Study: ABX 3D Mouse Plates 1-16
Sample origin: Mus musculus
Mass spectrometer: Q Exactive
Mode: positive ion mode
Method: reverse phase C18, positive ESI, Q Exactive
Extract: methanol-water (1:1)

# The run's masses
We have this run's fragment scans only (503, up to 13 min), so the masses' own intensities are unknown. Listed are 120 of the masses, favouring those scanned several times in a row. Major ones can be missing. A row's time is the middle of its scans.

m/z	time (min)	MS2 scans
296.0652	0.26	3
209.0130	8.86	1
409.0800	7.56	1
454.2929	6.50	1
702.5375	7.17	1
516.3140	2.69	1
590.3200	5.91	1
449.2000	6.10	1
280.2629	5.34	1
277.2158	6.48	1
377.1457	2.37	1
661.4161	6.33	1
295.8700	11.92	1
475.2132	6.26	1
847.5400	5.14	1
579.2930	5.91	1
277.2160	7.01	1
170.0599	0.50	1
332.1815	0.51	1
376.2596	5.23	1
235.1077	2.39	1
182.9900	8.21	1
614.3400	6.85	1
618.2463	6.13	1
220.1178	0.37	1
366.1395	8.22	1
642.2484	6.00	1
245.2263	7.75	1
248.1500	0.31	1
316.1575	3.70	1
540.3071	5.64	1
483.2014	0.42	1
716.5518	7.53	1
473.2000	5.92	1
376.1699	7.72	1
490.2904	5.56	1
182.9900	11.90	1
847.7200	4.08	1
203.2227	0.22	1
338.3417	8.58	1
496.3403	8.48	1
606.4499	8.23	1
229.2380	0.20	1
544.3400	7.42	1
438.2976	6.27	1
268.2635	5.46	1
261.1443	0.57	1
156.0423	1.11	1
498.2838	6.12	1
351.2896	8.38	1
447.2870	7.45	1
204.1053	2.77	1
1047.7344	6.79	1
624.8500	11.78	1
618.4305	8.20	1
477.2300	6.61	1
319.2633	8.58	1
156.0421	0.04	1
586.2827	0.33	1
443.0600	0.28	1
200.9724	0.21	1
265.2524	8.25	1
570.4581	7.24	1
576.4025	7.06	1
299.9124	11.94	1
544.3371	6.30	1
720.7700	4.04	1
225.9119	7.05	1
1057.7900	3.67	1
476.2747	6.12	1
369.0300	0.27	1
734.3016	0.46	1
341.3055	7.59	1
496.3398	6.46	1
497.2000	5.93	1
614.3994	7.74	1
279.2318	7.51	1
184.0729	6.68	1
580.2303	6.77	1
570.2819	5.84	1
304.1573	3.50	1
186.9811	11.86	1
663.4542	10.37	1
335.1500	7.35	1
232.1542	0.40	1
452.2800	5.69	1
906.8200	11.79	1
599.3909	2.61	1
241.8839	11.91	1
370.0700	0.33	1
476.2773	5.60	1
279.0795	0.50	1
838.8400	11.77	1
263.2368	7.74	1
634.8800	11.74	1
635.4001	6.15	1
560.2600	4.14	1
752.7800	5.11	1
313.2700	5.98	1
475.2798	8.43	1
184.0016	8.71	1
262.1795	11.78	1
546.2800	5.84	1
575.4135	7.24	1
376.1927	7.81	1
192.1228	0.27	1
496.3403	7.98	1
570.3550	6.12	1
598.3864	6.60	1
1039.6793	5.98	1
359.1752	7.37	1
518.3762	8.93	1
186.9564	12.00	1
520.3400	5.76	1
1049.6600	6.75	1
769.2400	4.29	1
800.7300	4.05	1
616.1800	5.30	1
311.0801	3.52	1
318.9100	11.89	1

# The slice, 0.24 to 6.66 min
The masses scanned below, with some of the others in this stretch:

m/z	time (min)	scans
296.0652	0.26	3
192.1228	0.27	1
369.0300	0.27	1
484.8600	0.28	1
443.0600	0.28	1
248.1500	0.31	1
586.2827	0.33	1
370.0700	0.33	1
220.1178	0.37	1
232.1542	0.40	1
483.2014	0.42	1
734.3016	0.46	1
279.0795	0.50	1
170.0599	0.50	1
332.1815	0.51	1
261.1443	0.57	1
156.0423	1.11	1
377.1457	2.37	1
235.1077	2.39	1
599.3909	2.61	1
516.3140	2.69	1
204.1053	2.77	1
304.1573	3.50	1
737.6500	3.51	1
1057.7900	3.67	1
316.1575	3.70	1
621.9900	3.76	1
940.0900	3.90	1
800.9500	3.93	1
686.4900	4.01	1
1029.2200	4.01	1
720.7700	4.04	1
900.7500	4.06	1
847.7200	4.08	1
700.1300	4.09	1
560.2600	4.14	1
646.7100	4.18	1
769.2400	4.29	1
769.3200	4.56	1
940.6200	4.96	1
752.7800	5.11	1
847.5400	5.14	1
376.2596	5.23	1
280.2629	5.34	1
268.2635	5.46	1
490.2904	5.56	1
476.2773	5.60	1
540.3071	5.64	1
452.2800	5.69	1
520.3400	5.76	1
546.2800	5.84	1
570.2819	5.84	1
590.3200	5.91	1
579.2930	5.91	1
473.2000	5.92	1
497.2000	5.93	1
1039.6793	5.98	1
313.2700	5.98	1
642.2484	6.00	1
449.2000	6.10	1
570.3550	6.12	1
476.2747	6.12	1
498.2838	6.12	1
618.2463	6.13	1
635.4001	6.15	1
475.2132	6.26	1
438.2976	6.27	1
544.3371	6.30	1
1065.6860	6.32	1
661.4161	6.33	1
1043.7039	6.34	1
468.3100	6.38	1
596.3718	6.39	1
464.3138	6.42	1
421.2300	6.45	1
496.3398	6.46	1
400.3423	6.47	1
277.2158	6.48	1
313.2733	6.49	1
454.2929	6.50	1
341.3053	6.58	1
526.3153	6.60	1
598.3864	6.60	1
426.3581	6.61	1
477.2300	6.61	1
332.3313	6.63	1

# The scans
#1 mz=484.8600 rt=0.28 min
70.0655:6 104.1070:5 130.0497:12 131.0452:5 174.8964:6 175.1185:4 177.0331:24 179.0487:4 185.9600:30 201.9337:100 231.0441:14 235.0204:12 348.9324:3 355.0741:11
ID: By mass alone: 130.0497 C5H8NO3+, 104.1070 C5H14NO+, 70.0655 C4H8N+.

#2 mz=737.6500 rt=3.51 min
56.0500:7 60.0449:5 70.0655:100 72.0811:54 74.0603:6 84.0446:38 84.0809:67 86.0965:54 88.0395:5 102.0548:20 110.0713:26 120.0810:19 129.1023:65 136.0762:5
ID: By mass alone: 136.0762 C8H10NO+, 129.1023 C6H13N2O+, 120.0810 C8H10N+, 110.0713 C5H8N3+, 102.0548 C4H8NO2+, 88.0395 C3H6NO2+, 86.0965 C5H12N+, 84.0809 C5H10N+, 84.0446 C4H6NO+, 74.0603 C3H8NO+, 72.0811 C4H10N+, 70.0655 C4H8N+, 60.0449 C2H6NO+, 56.0500 C3H6N+. Often a marker: 120.0810 (phenylalanine immonium), 110.0713 (histidine immonium), 86.0965 (leucine or isoleucine immonium); isomers are possible.

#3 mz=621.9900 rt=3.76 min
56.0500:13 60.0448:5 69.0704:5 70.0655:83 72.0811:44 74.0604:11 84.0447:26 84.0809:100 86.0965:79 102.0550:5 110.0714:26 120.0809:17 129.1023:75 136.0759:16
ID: By mass alone: 136.0759 C8H10NO+, 129.1023 C6H13N2O+, 120.0809 C8H10N+, 110.0714 C5H8N3+, 102.0550 C4H8NO2+, 86.0965 C5H12N+, 84.0809 C5H10N+, 84.0447 C4H6NO+, 74.0604 C3H8NO+, 72.0811 C4H10N+, 70.0655 C4H8N+, 56.0500 C3H6N+. Often a marker: 136.0759 (tyrosine immonium), 120.0809 (phenylalanine immonium), 110.0714 (histidine immonium); isomers are possible.

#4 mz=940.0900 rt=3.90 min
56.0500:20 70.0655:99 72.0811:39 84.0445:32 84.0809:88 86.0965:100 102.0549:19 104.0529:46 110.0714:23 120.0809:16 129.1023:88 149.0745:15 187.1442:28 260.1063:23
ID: By mass alone: 129.1023 C6H13N2O+, 120.0809 C8H10N+, 110.0714 C5H8N3+, 102.0549 C4H8NO2+, 86.0965 C5H12N+, 84.0809 C5H10N+, 84.0445 C4H6NO+, 72.0811 C4H10N+, 70.0655 C4H8N+, 56.0500 C3H6N+. Often a marker: 120.0809 (phenylalanine immonium), 110.0714 (histidine immonium), 86.0965 (leucine or isoleucine immonium); isomers are possible.

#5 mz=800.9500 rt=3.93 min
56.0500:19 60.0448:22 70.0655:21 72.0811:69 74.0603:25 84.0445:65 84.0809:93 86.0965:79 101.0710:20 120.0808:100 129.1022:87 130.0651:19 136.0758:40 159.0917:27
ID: By mass alone: 159.0917 C10H11N2+, 136.0758 C8H10NO+, 130.0651 C9H8N+, 129.1022 C6H13N2O+, 120.0808 C8H10N+, 101.0710 C4H9N2O+, 86.0965 C5H12N+, 84.0809 C5H10N+, 84.0445 C4H6NO+, 74.0603 C3H8NO+, 72.0811 C4H10N+, 70.0655 C4H8N+, 60.0448 C2H6NO+, 56.0500 C3H6N+. Often a marker: 159.0917 (tryptophan immonium), 136.0758 (tyrosine immonium), 130.0651 (indole methylene); isomers are possible.

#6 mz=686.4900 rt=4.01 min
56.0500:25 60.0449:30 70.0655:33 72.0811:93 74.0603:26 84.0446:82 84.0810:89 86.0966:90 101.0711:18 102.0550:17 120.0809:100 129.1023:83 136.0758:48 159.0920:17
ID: By mass alone: 159.0920 C10H11N2+, 136.0758 C8H10NO+, 129.1023 C6H13N2O+, 120.0809 C8H10N+, 102.0550 C4H8NO2+, 101.0711 C4H9N2O+, 86.0966 C5H12N+, 84.0810 C5H10N+, 84.0446 C4H6NO+, 74.0603 C3H8NO+, 72.0811 C4H10N+, 70.0655 C4H8N+, 60.0449 C2H6NO+, 56.0500 C3H6N+. Often a marker: 159.0920 (tryptophan immonium), 136.0758 (tyrosine immonium), 120.0809 (phenylalanine immonium); isomers are possible.

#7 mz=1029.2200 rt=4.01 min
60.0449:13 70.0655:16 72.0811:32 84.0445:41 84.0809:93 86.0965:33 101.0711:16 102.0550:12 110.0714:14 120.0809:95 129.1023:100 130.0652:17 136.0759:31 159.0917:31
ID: By mass alone: 159.0917 C10H11N2+, 136.0759 C8H10NO+, 130.0652 C9H8N+, 129.1023 C6H13N2O+, 120.0809 C8H10N+, 110.0714 C5H8N3+, 102.0550 C4H8NO2+, 101.0711 C4H9N2O+, 86.0965 C5H12N+, 84.0809 C5H10N+, 84.0445 C4H6NO+, 72.0811 C4H10N+, 70.0655 C4H8N+, 60.0449 C2H6NO+. Often a marker: 159.0917 (tryptophan immonium), 136.0759 (tyrosine immonium), 130.0652 (indole methylene); isomers are possible.

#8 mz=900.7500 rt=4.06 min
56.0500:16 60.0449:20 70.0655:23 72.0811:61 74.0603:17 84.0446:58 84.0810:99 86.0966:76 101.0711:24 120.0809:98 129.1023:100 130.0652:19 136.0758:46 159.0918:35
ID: By mass alone: 159.0918 C10H11N2+, 136.0758 C8H10NO+, 130.0652 C9H8N+, 129.1023 C6H13N2O+, 120.0809 C8H10N+, 101.0711 C4H9N2O+, 86.0966 C5H12N+, 84.0810 C5H10N+, 84.0446 C4H6NO+, 74.0603 C3H8NO+, 72.0811 C4H10N+, 70.0655 C4H8N+, 60.0449 C2H6NO+, 56.0500 C3H6N+. Often a marker: 159.0918 (tryptophan immonium), 136.0758 (tyrosine immonium), 130.0652 (indole methylene); isomers are possible.

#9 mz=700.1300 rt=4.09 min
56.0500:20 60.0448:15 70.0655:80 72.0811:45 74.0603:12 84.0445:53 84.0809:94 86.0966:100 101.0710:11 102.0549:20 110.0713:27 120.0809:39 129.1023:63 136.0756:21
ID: By mass alone: 136.0756 C8H10NO+, 129.1023 C6H13N2O+, 120.0809 C8H10N+, 110.0713 C5H8N3+, 102.0549 C4H8NO2+, 101.0710 C4H9N2O+, 86.0966 C5H12N+, 84.0809 C5H10N+, 84.0445 C4H6NO+, 74.0603 C3H8NO+, 72.0811 C4H10N+, 70.0655 C4H8N+, 60.0448 C2H6NO+, 56.0500 C3H6N+. Often a marker: 136.0756 (tyrosine immonium), 120.0809 (phenylalanine immonium), 110.0713 (histidine immonium); isomers are possible.

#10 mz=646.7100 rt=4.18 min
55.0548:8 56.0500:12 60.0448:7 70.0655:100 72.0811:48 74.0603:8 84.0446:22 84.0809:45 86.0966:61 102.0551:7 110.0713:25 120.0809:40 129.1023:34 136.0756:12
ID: By mass alone: 136.0756 C8H10NO+, 129.1023 C6H13N2O+, 120.0809 C8H10N+, 110.0713 C5H8N3+, 102.0551 C4H8NO2+, 86.0966 C5H12N+, 84.0809 C5H10N+, 84.0446 C4H6NO+, 74.0603 C3H8NO+, 72.0811 C4H10N+, 70.0655 C4H8N+, 60.0448 C2H6NO+, 56.0500 C3H6N+, 55.0548 C4H7+. Often a marker: 120.0809 (phenylalanine immonium), 110.0713 (histidine immonium), 86.0966 (leucine or isoleucine immonium); isomers are possible.

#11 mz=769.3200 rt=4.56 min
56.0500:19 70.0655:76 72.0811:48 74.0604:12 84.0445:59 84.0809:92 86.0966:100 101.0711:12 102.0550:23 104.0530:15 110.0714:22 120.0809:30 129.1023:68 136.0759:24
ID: By mass alone: 136.0759 C8H10NO+, 129.1023 C6H13N2O+, 120.0809 C8H10N+, 110.0714 C5H8N3+, 102.0550 C4H8NO2+, 101.0711 C4H9N2O+, 86.0966 C5H12N+, 84.0809 C5H10N+, 84.0445 C4H6NO+, 74.0604 C3H8NO+, 72.0811 C4H10N+, 70.0655 C4H8N+, 56.0500 C3H6N+. Often a marker: 136.0759 (tyrosine immonium), 120.0809 (phenylalanine immonium), 110.0714 (histidine immonium); isomers are possible.

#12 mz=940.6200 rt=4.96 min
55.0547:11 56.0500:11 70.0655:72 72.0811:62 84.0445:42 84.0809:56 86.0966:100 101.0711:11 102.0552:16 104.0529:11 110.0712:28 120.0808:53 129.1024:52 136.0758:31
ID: By mass alone: 136.0758 C8H10NO+, 129.1024 C6H13N2O+, 120.0808 C8H10N+, 110.0712 C5H8N3+, 102.0552 C4H8NO2+, 101.0711 C4H9N2O+, 86.0966 C5H12N+, 84.0809 C5H10N+, 84.0445 C4H6NO+, 72.0811 C4H10N+, 70.0655 C4H8N+, 56.0500 C3H6N+, 55.0547 C4H7+. Often a marker: 136.0758 (tyrosine immonium), 120.0808 (phenylalanine immonium), 110.0712 (histidine immonium); isomers are possible.

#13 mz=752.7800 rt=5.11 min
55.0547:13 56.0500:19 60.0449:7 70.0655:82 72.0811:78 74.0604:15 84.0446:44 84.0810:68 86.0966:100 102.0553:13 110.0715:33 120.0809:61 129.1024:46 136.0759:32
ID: By mass alone: 136.0759 C8H10NO+, 129.1024 C6H13N2O+, 120.0809 C8H10N+, 110.0715 C5H8N3+, 102.0553 C4H8NO2+, 86.0966 C5H12N+, 84.0810 C5H10N+, 84.0446 C4H6NO+, 74.0604 C3H8NO+, 72.0811 C4H10N+, 70.0655 C4H8N+, 60.0449 C2H6NO+, 56.0500 C3H6N+, 55.0547 C4H7+. Often a marker: 136.0759 (tyrosine immonium), 120.0809 (phenylalanine immonium), 110.0715 (histidine immonium); isomers are possible.

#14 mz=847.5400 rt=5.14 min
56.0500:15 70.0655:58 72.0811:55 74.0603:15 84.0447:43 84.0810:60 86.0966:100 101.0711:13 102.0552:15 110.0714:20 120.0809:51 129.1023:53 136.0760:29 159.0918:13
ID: By mass alone: 159.0918 C10H11N2+, 136.0760 C8H10NO+, 129.1023 C6H13N2O+, 120.0809 C8H10N+, 110.0714 C5H8N3+, 102.0552 C4H8NO2+, 101.0711 C4H9N2O+, 86.0966 C5H12N+, 84.0810 C5H10N+, 84.0447 C4H6NO+, 74.0603 C3H8NO+, 72.0811 C4H10N+, 70.0655 C4H8N+, 56.0500 C3H6N+. Often a marker: 136.0760 (tyrosine immonium), 120.0809 (phenylalanine immonium), 110.0714 (histidine immonium); isomers are possible.

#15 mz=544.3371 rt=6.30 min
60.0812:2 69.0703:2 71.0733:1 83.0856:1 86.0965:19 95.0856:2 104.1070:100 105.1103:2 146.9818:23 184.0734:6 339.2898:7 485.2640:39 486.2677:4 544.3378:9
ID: LPC 18:1, C26H52NO7P, [M+Na]+ (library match). Double-bond position and branching are not determined. Class: lysophosphatidylcholine.
Peaks: 83.0856: C6H11+; 86.0965: C5H12N+; 95.0856: C7H11+; 104.1070: C5H14NO+; 146.9818: C2H5NaO4P+; 339.2898: C21H39O3+; 485.2640: C23H43NaO7P+ (C3H9N lost); 544.3378: C26H52NNaO7P+ precursor

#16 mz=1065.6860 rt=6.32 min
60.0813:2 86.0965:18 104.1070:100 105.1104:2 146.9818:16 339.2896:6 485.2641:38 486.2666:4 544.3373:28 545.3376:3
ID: Elutes with scan 15, and together they fit one molecule, C26H52NO7P, as [M+Na]+ there and [2M+Na]+ here. So this ion is probably C52H104N2NaO14P2+.
Peaks: 86.0965: C5H12N+; 104.1070: C5H14NO+; 146.9818: C2H5NaO4P+

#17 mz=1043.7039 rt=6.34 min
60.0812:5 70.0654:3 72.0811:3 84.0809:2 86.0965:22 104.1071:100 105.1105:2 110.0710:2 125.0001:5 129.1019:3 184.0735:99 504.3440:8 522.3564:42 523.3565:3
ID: Elutes with scan 15, and together they fit one molecule, C26H52NO7P, as [M+Na]+ there and [2M+H]+ here. That would make the ion C52H105N2O14P2+.
Peaks: 60.0812: C3H10N+; 86.0965: C5H12N+; 104.1071: C5H14NO+; 125.0001: C2H6O4P+; 184.0735: C5H15NO4P+; 504.3440: C26H51NO6P+

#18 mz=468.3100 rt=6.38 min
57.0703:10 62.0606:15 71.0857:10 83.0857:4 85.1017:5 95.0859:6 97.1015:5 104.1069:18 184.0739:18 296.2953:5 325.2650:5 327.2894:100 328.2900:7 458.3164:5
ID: Ion formula C22H47NO7P+; adduct and structure open. (p = 1.00). Likely class: Glycerophospholipids.
Peaks: 57.0703: C4H9+; 62.0606: C2H8NO+; 71.0857: C5H11+; 83.0857: C6H11+; 85.1017: C6H13+; 95.0859: C7H11+; 97.1015: C7H13+; 104.1069: C5H14NO+; 184.0739: C5H15NO4P+; 296.2953: C19H38NO+; 327.2894: C20H39O3+

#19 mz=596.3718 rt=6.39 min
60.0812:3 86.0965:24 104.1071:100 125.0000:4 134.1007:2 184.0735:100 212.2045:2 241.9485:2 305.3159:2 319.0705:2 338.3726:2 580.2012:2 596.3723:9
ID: LPC 24:6, C32H54NO7P, [M+H]+; lysophosphatidylcholine by its class-specific fragments.
Peaks: 86.0965: C5H12N+; 104.1071: C5H14NO+; 125.0000: C2H6O4P+; 184.0735: C5H15NO4P+; 596.3723: C32H55NO7P+ precursor

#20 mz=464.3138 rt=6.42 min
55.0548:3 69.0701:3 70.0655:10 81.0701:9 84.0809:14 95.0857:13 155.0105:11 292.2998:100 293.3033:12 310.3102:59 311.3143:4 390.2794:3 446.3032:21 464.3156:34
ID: Likely formula C23H46NO6P ([M+H]+, ion C23H47NO6P+). (p = 0.97).
Peaks: 70.0655: C4H8N+; 81.0701: C6H9+; 84.0809: C5H10N+; 95.0857: C7H11+; 155.0105: C3H8O5P+; 292.2998: C20H38N+; 310.3102: C20H40NO+; 446.3032: C23H45NO5P+ (H2O lost); 464.3156: C23H47NO6P+ precursor
Structure candidates for C23H46NO6P [M+H]+, most likely first: CCCCCC=CCC=CCCCCCCCCNCCOP(=O)(O)OCC(O)CO (in silico) (0.13); none of these (0.87)

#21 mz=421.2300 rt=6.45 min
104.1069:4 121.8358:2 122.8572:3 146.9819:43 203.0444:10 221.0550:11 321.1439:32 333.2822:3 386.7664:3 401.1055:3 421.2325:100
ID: Likely formula C18H39O7P ([M+Na]+, ion C18H39NaO7P+). (p = 0.99). Likely class: Organic phosphoric acids and derivatives.
Peaks: 146.9819: C2H5NaO4P+; 203.0444: C6H13NaO4P+; 221.0550: C6H15NaO5P+; 321.1439: C12H27NaO6P+; 421.2325: C18H39NaO7P+ precursor
Structure candidates for C18H39O7P [M+Na]+, most likely first: Tri(butoxyethyl)phosphate, CCCCOCCOP(=O)(OCCOCCCC)OCCOCCCC (0.17); none of these (0.83)

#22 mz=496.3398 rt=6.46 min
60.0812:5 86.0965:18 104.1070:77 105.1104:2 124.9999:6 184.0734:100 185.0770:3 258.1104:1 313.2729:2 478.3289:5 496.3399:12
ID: Fragments are those of a lysophosphatidylcholine. Mass fits LPC 16:0, C24H50NO7P, as [M+H]+.
Peaks: 60.0812: C3H10N+; 86.0965: C5H12N+; 104.1070: C5H14NO+; 124.9999: C2H6O4P+; 184.0734: C5H15NO4P+; 478.3289: C24H49NO6P+ (H2O lost); 496.3399: C24H51NO7P+ precursor

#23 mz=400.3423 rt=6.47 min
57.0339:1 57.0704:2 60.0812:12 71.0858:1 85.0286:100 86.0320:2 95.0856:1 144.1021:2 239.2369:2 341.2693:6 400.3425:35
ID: Ion formula C23H46NO4+; adduct and structure open. (p = 1.00). Likely class: Fatty Acyls.
Peaks: 60.0812: C3H10N+; 85.0286: C4H5O2+; 341.2693: C20H37O4+ (C3H9N lost); 400.3425: C23H46NO4+ precursor

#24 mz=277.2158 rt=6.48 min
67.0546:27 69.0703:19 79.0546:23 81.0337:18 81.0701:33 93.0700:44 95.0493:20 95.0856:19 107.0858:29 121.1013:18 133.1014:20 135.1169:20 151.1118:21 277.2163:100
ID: Ion formula C18H29O2+; adduct and structure open. (p = 1.00).
Peaks: 67.0546: C5H7+; 69.0703: C5H9+; 79.0546: C6H7+; 81.0337: C5H5O+; 81.0701: C6H9+; 93.0700: C7H9+; 95.0493: C6H7O+; 95.0856: C7H11+; 107.0858: C8H11+; 121.1013: C9H13+; 133.1014: C10H13+; 135.1169: C10H15+; 151.1118: C10H15O+; 277.2163: C18H29O2+ precursor

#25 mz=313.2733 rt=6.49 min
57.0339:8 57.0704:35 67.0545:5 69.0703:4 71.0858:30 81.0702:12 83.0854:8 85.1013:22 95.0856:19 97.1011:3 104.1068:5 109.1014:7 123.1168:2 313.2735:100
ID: Ion formula C19H37O3+; adduct and structure open. (p = 1.00). Likely class: Glycerolipids.
Peaks: 57.0339: C3H5O+; 57.0704: C4H9+; 67.0545: C5H7+; 69.0703: C5H9+; 71.0858: C5H11+; 81.0702: C6H9+; 83.0854: C6H11+; 85.1013: C6H13+; 95.0856: C7H11+; 97.1011: C7H13+; 109.1014: C8H13+; 123.1168: C9H15+; 313.2735: C19H37O3+ precursor

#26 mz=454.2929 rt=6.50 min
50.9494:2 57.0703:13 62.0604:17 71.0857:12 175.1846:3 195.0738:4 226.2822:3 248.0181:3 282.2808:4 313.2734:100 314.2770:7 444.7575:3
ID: LPE 16:0, C21H44NO7P, [M+H]+; lysophosphatidylethanolamine by its class-specific fragments. Branching and the place of the chain on the backbone are not determined.
Peaks: 57.0703: C4H9+; 62.0604: C2H8NO+; 71.0857: C5H11+; 313.2734: C19H37O3+

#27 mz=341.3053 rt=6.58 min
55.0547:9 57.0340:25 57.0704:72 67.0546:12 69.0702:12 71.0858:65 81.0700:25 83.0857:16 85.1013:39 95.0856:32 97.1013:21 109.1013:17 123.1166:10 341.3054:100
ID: Ion formula C21H41O3+; adduct and structure open. (p = 1.00). Likely class: Glycerolipids. Possibly formed in the source.
Peaks: 55.0547: C4H7+; 57.0340: C3H5O+; 57.0704: C4H9+; 67.0546: C5H7+; 69.0702: C5H9+; 71.0858: C5H11+; 81.0700: C6H9+; 83.0857: C6H11+; 85.1013: C6H13+; 95.0856: C7H11+; 97.1013: C7H13+; 109.1013: C8H13+; 123.1166: C9H15+; 341.3054: C21H41O3+ precursor

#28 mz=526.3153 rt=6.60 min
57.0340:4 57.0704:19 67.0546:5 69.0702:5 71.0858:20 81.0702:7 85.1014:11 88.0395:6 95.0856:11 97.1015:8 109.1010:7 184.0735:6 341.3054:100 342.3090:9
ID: Ion formula C24H49NO9P+; adduct and structure open. (p = 1.00). Likely class: Glycerophospholipids.
Peaks: 57.0340: C3H5O+; 57.0704: C4H9+; 67.0546: C5H7+; 69.0702: C5H9+; 71.0858: C5H11+; 81.0702: C6H9+; 85.1014: C6H13+; 88.0395: C3H6NO2+; 95.0856: C7H11+; 97.1015: C7H13+; 109.1010: C8H13+; 184.0735: C5H15NO4P+; 341.3054: C21H41O3+

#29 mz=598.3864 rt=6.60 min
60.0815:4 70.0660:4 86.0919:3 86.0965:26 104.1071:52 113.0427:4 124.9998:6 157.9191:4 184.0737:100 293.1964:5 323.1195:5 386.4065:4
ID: lysophosphatidylcholine; LPC 24:5; C32H56NO7P; [M+H]+. Double-bond position and branching are not determined.
Peaks: 86.0965: C5H12N+; 104.1071: C5H14NO+; 124.9998: C2H6O4P+; 184.0737: C5H15NO4P+

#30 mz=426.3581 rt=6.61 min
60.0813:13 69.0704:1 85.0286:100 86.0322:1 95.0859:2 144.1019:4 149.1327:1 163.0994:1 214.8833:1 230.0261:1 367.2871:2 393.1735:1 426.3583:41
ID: Lipid: CAR 18:1 (C25H47NO4, [M+H]+).
Peaks: 60.0813: C3H10N+; 85.0286: C4H5O2+; 426.3583: C25H48NO4+ precursor

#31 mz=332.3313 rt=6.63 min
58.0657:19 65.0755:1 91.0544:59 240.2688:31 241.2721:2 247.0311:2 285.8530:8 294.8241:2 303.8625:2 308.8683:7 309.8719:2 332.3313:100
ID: [M]+ of C23H42N: Benzyl-dimethyl-tetradecylammonium, CCCCCCCCCCCCCC[N+](C)(C)Cc1ccccc1, or an isomer much like it. (p = 0.95). Likely class: Benzene and substituted derivatives.
Peaks: 58.0657: C3H8N+; 91.0544: C7H7+; 240.2688: C16H34N+ (C7H8 lost); 332.3313: C23H42N+ precursor

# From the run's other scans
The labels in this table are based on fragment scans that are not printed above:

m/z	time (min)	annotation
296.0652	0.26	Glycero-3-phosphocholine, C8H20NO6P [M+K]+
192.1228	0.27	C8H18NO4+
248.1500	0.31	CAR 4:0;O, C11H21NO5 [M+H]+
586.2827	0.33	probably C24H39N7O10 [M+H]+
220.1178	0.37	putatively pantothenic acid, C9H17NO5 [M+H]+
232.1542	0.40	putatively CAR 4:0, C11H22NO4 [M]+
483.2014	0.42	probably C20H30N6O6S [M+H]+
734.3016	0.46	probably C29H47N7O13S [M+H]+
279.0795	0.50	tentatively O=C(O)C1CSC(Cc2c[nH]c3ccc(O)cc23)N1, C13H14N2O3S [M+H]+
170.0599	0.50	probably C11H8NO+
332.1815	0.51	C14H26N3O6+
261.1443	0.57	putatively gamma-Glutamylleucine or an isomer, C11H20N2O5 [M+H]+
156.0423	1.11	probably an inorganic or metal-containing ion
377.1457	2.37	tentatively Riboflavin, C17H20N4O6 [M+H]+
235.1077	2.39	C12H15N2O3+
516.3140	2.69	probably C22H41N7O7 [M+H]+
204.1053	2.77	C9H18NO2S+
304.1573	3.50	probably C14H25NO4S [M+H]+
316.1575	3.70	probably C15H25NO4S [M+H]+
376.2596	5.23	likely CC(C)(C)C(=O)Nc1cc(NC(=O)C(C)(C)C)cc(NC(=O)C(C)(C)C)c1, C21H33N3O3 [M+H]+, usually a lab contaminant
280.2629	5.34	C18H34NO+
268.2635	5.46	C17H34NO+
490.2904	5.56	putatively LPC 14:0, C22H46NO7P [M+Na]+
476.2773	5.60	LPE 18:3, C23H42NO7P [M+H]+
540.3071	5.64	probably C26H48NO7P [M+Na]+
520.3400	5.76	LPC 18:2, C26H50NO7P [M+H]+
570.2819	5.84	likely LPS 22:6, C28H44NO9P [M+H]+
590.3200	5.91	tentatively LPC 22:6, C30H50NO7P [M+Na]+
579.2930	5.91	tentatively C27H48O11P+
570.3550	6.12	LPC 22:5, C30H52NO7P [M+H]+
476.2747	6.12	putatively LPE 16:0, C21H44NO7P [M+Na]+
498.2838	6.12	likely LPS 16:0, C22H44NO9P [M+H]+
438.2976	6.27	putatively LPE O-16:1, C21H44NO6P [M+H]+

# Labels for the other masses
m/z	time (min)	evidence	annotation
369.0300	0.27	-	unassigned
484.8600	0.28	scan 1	unassigned
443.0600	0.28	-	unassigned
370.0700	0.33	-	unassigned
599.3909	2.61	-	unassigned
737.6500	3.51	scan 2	unassigned
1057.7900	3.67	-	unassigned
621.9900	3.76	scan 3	unassigned
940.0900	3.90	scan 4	unassigned
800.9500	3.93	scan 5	unassigned
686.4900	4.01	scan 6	unassigned
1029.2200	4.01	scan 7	unassigned
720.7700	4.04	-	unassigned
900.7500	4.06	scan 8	unassigned
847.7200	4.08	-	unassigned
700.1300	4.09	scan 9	unassigned
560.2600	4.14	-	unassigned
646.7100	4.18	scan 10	unassigned
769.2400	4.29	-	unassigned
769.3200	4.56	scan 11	unassigned
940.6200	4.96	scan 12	unassigned
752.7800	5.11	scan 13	unassigned
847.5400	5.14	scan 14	unassigned
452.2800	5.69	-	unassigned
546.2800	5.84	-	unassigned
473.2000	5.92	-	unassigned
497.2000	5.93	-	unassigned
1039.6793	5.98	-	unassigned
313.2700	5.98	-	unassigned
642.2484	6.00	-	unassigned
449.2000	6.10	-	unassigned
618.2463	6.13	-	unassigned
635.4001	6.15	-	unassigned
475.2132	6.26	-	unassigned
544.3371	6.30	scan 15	putatively LPC 18:1, C26H52NO7P [M+Na]+
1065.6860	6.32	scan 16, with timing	probably [2M+Na]+ of the molecule that gives 544.3371 (putatively LPC 18:1)
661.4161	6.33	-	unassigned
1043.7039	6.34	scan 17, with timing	probably [2M+H]+ of the molecule that gives 544.3371 (putatively LPC 18:1)
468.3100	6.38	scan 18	C22H47NO7P+
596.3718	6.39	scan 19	LPC 24:6, C32H54NO7P [M+H]+
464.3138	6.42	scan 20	probably C23H46NO6P [M+H]+
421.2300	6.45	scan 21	probably C18H39O7P [M+Na]+
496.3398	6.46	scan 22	LPC 16:0, C24H50NO7P [M+H]+
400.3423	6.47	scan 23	C23H46NO4+
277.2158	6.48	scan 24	C18H29O2+
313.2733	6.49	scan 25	C19H37O3+
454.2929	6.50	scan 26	LPE 16:0, C21H44NO7P [M+H]+
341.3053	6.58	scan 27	C21H41O3+
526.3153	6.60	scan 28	C24H49NO9P+
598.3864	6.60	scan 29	LPC 24:5, C32H56NO7P [M+H]+
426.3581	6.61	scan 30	CAR 18:1, C25H47NO4 [M+H]+
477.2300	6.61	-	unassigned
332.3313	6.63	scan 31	Benzyl-dimethyl-tetradecylammonium or an isomer, C23H42N [M]+, usually a lab contaminant

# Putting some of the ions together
- At 6.30 min, 3 masses probably come from one molecule, putatively LPC 18:1 (C26H52NO7P): 544.3371 [M+Na]+, 1043.7039 [2M+H]+ and 1065.6860 [2M+Na]+.